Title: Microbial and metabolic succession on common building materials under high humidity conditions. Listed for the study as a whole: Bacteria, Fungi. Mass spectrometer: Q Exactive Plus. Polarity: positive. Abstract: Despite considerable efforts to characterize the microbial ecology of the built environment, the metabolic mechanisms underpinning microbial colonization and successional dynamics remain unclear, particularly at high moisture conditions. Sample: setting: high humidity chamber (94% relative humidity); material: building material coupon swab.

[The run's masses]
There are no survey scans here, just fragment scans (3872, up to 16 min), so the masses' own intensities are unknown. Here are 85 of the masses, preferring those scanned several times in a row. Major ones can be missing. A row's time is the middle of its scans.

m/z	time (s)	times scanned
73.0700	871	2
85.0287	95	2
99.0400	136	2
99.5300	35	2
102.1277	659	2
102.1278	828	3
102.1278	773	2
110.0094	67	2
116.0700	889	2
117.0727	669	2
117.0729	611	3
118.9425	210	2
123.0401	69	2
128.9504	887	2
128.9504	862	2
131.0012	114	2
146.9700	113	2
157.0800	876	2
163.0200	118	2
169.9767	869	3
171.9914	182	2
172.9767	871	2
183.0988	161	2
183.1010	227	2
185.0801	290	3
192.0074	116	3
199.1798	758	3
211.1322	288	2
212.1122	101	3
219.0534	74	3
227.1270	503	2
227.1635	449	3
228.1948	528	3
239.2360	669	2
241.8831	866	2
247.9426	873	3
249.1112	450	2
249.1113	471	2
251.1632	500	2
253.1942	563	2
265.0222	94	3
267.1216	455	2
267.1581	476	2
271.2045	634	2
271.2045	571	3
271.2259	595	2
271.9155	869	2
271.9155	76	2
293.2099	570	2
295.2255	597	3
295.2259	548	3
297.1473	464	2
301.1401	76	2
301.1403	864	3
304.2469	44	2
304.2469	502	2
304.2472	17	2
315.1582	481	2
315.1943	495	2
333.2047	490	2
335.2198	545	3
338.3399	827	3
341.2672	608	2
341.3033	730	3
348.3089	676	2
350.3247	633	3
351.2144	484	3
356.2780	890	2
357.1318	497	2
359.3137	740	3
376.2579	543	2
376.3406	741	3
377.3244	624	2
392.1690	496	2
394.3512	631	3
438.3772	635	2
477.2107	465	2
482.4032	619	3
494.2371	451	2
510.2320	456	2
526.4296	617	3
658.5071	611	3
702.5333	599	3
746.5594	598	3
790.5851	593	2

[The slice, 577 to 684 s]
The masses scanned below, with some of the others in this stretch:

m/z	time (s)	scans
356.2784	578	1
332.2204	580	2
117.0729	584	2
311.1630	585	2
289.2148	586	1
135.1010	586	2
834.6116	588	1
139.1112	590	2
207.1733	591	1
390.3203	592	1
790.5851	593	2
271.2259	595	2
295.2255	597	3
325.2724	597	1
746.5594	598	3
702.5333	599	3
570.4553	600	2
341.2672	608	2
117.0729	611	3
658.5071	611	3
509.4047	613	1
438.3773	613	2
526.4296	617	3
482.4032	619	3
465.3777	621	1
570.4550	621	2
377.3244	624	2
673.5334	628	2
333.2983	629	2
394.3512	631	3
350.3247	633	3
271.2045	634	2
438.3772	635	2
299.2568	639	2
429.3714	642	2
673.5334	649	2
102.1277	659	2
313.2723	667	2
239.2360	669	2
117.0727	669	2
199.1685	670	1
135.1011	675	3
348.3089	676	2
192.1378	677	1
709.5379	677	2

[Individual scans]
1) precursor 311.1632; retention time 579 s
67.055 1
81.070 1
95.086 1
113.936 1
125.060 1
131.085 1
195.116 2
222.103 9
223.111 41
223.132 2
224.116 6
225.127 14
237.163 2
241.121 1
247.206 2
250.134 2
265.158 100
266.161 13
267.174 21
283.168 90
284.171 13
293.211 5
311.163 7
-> Composition C20H23O3+; not identified further.
Peak assignments: m/z 311.163 C20H23O3+ precursor; m/z 283.168 C19H23O2+; m/z 267.174 C19H23O+; m/z 265.158 C19H21O+; m/z 225.127 C16H17O+; m/z 223.111 C16H15O+

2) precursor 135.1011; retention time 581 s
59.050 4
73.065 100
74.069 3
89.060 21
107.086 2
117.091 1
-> Composition C6H15O3+; not identified further. Class: Organooxygen compounds.
Peak assignments: m/z 89.060 C4H9O2+; m/z 73.065 C4H9O+

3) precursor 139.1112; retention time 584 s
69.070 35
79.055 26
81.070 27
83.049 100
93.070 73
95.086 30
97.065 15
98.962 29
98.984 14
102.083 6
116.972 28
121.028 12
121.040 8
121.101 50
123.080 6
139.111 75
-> Composition C9H15O+; not identified further.
Chance of each structure for C9H14O [M+H]+: 2,4-Nonadienal, CCCCC=CC=CC=O (0.15); Isophorone, CC1=CC(=O)CC(C)(C)C1 (0.10); CC(C)C1C=CC(=O)CC1 (0.04); other (0.71)
Peak assignments: m/z 139.111 C9H15O+ precursor; m/z 123.080 C8H11O+; m/z 121.101 C9H13+; m/z 97.065 C6H9O+; m/z 95.086 C7H11+; m/z 93.070 C7H9+; m/z 83.049 C5H7O+; m/z 81.070 C6H9+; m/z 79.055 C6H7+; m/z 69.070 C5H9+

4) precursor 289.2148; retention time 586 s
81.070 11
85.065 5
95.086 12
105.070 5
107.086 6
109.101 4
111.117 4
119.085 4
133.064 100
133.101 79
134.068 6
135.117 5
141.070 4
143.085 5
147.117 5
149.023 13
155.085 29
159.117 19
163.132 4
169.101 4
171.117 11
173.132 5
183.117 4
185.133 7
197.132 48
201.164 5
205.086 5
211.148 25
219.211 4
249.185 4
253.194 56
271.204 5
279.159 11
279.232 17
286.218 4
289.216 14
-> Composition C19H29O2+; not identified further.
Peak assignments: m/z 289.216 C19H29O2+ precursor; m/z 271.204 C19H27O+; m/z 253.194 C19H25+; m/z 211.148 C16H19+; m/z 201.164 C15H21+; m/z 185.133 C14H17+; m/z 173.132 C13H17+; m/z 171.117 C13H15+; m/z 159.117 C12H15+; m/z 155.085 C12H11+; m/z 147.117 C11H15+; m/z 143.085 C11H11+; m/z 135.117 C10H15+; m/z 133.101 C10H13+; m/z 133.064 C9H9O+; m/z 107.086 C8H11+; m/z 105.070 C8H9+; m/z 95.086 C7H11+; m/z 85.065 C5H9O+; m/z 81.070 C6H9+

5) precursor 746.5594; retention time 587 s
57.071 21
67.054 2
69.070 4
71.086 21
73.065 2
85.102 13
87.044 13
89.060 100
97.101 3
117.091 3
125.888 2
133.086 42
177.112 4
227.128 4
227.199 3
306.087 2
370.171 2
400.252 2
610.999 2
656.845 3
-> C37H80NO13+; most likely C37H76O13 as [M+NH4]+. No structure assigned. Class: Organooxygen compounds.
Peak assignments: m/z 227.128 C12H19O4+; m/z 133.086 C6H13O3+; m/z 89.060 C4H9O2+; m/z 87.044 C4H7O2+; m/z 85.102 C6H13+; m/z 71.086 C5H11+; m/z 57.071 C4H9+

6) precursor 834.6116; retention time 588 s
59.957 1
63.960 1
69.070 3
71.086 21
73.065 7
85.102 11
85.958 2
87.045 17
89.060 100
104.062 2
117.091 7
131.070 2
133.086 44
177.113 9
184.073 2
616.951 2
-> C41H88NO15+; most likely C41H84O15 as [M+NH4]+. No structure assigned.
Chance of each structure for C41H84O15 [M+NH4]+: CCCCCCCCCCCCCOCCOCCOCCOCCOCCOCCOCCOCCOCCOCCOCCOCCOCCOCCO (0.28); CC(C)CCCCCCCCCCOCCOCCOCCOCCOCCOCCOCCOCCOCCOCCOCCOCCOCCOCCO (0.06); other (0.66)
Peak assignments: m/z 177.113 C8H17O4+; m/z 133.086 C6H13O3+; m/z 117.091 C6H13O2+; m/z 89.060 C4H9O2+; m/z 87.045 C4H7O2+; m/z 85.102 C6H13+; m/z 73.065 C4H9O+; m/z 71.086 C5H11+

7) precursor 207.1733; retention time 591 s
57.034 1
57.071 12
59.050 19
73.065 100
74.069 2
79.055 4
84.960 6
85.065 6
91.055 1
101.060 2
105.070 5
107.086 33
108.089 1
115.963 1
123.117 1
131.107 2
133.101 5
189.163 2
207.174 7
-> Composition C14H23O+; not identified further.
Peak assignments: m/z 207.174 C14H23O+ precursor; m/z 133.101 C10H13+; m/z 107.086 C8H11+; m/z 105.070 C8H9+; m/z 85.065 C5H9O+; m/z 73.065 C4H9O+; m/z 59.050 C3H7O+; m/z 57.071 C4H9+

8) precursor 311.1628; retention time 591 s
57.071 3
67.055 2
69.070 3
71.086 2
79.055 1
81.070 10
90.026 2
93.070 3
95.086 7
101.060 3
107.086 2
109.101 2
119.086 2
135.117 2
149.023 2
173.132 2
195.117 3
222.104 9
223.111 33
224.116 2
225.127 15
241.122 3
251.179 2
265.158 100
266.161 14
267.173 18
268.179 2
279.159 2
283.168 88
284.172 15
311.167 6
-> Composition C20H23O3+; not identified further.
Peak assignments: m/z 311.167 C20H23O3+ precursor; m/z 283.168 C19H23O2+; m/z 267.173 C19H23O+; m/z 265.158 C19H21O+; m/z 225.127 C16H17O+; m/z 223.111 C16H15O+; m/z 95.086 C7H11+; m/z 81.070 C6H9+

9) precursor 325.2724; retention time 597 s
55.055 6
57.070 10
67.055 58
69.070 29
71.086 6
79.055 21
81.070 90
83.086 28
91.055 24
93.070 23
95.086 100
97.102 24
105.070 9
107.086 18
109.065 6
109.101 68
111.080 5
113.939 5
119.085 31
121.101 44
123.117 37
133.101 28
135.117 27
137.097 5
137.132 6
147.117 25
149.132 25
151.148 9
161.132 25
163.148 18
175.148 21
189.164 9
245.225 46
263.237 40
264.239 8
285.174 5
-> Composition C20H37O3+; not identified further. Class: Fatty Acyls.
Peak assignments: m/z 263.237 C18H31O+; m/z 245.225 C18H29+; m/z 175.148 C13H19+; m/z 163.148 C12H19+; m/z 161.132 C12H17+; m/z 151.148 C11H19+; m/z 149.132 C11H17+; m/z 147.117 C11H15+; m/z 137.132 C10H17+; m/z 137.097 C9H13O+; m/z 135.117 C10H15+; m/z 133.101 C10H13+; m/z 123.117 C9H15+; m/z 121.101 C9H13+; m/z 119.085 C9H11+; m/z 111.080 C7H11O+; m/z 109.101 C8H13+; m/z 109.065 C7H9O+; m/z 107.086 C8H11+; m/z 105.070 C8H9+; m/z 97.102 C7H13+; m/z 95.086 C7H11+; m/z 93.070 C7H9+; m/z 91.055 C7H7+; m/z 83.086 C6H11+; m/z 81.070 C6H9+; m/z 79.055 C6H7+; m/z 71.086 C5H11+; m/z 69.070 C5H9+; m/z 67.055 C5H7+; m/z 57.070 C4H9+; m/z 55.055 C4H7+

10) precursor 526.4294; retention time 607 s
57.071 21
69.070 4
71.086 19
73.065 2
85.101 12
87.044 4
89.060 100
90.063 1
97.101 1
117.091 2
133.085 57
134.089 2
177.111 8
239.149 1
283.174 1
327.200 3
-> [M+NH4]+ of C27H56O8; a weak lead is CCCCCCCCCCCCCOCCOCCOCCOCCOCCOCCOCCO or something close to it.
Peak assignments: m/z 87.044 C4H7O2+; m/z 85.101 C6H13+; m/z 71.086 C5H11+; m/z 69.070 C5H9+; m/z 57.071 C4H9+

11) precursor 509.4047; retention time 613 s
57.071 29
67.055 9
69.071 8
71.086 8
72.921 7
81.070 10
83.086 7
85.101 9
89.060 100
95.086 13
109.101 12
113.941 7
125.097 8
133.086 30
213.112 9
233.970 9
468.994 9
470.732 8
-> Appears at about the same time as scan 10, and together they fit one molecule, C27H56O8, as [M+NH4]+ there and [M+H]+ here. Without that clue: Fragments with one fitting formula: 133.086 C6H13O3+, 125.097 C8H13O+, 109.101 C8H13+, 95.086 C7H11+, 89.060 C4H9O2+, 85.101 C6H13+, 83.086 C6H11+, 81.070 C6H9+, 71.086 C5H11+, 69.071 C5H9+, 67.055 C5H7+, 57.071 C4H9+.

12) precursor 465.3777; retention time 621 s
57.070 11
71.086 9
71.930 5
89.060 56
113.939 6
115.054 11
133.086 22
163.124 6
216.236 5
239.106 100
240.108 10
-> Tentative composition C25H53O7+. This ion alone may not settle the call.

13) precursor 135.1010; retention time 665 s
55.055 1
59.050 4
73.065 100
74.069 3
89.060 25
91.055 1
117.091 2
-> Composition C6H15O3+; not identified further. Class: Organooxygen compounds.
Peak assignments: m/z 89.060 C4H9O2+; m/z 73.065 C4H9O+; m/z 59.050 C3H7O+

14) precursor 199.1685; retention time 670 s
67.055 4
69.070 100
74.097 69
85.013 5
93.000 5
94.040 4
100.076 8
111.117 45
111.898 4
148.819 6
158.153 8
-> C12H23O2+; most likely C12H22O2 as [M+H]+. No structure assigned.
Peak assignments: m/z 111.117 C8H15+; m/z 69.070 C5H9+

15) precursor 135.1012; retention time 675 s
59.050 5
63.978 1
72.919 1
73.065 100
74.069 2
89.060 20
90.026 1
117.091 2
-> Composition C6H15O3+; not identified further. Class: Organooxygen compounds.
Peak assignments: m/z 89.060 C4H9O2+; m/z 73.065 C4H9O+; m/z 59.050 C3H7O+

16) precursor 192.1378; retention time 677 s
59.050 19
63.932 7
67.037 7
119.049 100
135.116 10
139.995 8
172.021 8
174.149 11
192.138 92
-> Composition C12H18NO+; not identified further. Class: Benzene and substituted derivatives.
Peak assignments: m/z 192.138 C12H18NO+ precursor; m/z 135.116 C10H15+; m/z 119.049 C8H7O+; m/z 59.050 C3H7O+

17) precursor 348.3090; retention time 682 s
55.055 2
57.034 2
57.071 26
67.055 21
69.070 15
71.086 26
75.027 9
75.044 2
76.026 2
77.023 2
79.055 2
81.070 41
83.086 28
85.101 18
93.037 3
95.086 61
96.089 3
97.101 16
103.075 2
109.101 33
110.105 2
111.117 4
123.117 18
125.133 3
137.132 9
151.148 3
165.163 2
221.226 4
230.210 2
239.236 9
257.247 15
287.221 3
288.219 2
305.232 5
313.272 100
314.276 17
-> [M+NH4]+ of C19H38O4. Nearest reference: MG 16:0; the fit is partial.
Peak assignments: m/z 313.272 C19H37O3+; m/z 257.247 C16H33O2+; m/z 239.236 C16H31O+; m/z 165.163 C12H21+; m/z 151.148 C11H19+; m/z 137.132 C10H17+; m/z 125.133 C9H17+; m/z 123.117 C9H15+; m/z 111.117 C8H15+; m/z 109.101 C8H13+; m/z 103.075 C5H11O2+; m/z 97.101 C7H13+; m/z 95.086 C7H11+; m/z 85.101 C6H13+; m/z 83.086 C6H11+; m/z 81.070 C6H9+; m/z 79.055 C6H7+; m/z 75.044 C3H7O2+; m/z 71.086 C5H11+

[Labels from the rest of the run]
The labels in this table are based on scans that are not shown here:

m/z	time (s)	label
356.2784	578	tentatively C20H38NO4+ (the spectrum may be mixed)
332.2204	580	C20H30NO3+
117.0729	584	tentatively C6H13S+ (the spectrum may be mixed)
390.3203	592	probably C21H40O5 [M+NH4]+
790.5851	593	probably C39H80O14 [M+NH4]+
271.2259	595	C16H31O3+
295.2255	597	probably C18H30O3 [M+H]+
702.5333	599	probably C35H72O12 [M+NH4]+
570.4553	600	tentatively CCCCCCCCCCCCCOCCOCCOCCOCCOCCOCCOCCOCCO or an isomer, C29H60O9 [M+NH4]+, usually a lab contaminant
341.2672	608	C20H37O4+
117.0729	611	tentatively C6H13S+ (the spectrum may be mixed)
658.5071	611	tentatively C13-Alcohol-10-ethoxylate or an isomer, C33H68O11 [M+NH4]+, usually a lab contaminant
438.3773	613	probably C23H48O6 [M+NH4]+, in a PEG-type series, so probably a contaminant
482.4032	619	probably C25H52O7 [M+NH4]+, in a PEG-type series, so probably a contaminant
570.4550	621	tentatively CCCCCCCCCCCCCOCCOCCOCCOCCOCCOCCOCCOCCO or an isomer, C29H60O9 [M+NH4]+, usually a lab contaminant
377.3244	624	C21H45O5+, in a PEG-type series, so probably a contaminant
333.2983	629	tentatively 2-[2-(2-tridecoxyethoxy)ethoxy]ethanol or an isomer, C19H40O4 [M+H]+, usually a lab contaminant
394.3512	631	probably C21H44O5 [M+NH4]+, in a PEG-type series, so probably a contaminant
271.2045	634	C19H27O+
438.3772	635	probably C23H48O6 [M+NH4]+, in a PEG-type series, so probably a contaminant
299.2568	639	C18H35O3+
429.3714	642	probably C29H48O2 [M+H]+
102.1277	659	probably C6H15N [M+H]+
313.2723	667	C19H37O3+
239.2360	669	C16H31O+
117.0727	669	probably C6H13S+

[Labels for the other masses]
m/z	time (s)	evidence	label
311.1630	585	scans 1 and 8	C20H23O3+
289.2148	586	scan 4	C19H29O2+
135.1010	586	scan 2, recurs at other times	C6H15O3+ (perhaps background, or a peak's tail)
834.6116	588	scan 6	probably C41H84O15 [M+NH4]+
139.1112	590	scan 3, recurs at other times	C9H15O+ (perhaps background, or a peak's tail)
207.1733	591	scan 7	C14H23O+
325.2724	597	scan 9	C20H37O3+
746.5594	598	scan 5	probably C37H76O13 [M+NH4]+
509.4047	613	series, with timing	probably [M+H]+ of the molecule that gives 526.4296 (tentatively CCCCCCCCCCCCCOCCOCCOCCOCCOCCOCCOCCO or an isomer), usually a lab contaminant
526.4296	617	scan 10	tentatively CCCCCCCCCCCCCOCCOCCOCCOCCOCCOCCOCCO or an isomer, C27H56O8 [M+NH4]+, usually a lab contaminant
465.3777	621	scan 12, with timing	probably [M+H]+ of the molecule that gives 482.4032 (C25H52O7), in a PEG-type series, so probably a contaminant
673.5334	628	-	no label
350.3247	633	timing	probably [M+NH4]+ of the molecule that gives 333.2983 (tentatively 2-[2-(2-tridecoxyethoxy)ethoxy]ethanol or an isomer), usually a lab contaminant
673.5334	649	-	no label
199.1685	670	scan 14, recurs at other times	probably C12H22O2 [M+H]+ (perhaps background, or a peak's tail)
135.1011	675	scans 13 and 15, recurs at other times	C6H15O3+ (perhaps background, or a peak's tail)
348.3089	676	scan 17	tentatively MG 16:0 or an isomer, C19H38O4 [M+NH4]+
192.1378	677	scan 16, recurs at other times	C12H18NO+ (perhaps background, or a peak's tail)
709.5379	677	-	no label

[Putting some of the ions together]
- At 617 s, 2 masses probably come from one molecule, tentatively CCCCCCCCCCCCCOCCOCCOCCOCCOCCOCCOCCO or an isomer (C27H56O8), usually a lab contaminant: 526.4296 [M+NH4]+ and 509.4047 [M+H]+.
- At 619 s, 2 masses probably come from one molecule, C25H52O7, in a PEG-type series, so probably a contaminant: 482.4032 [M+NH4]+ and 465.3777 [M+H]+.
- At 629 s, 2 masses probably come from one molecule, tentatively 2-[2-(2-tridecoxyethoxy)ethoxy]ethanol or an isomer (C19H40O4), usually a lab contaminant: 333.2983 [M+H]+ and 350.3247 [M+NH4]+.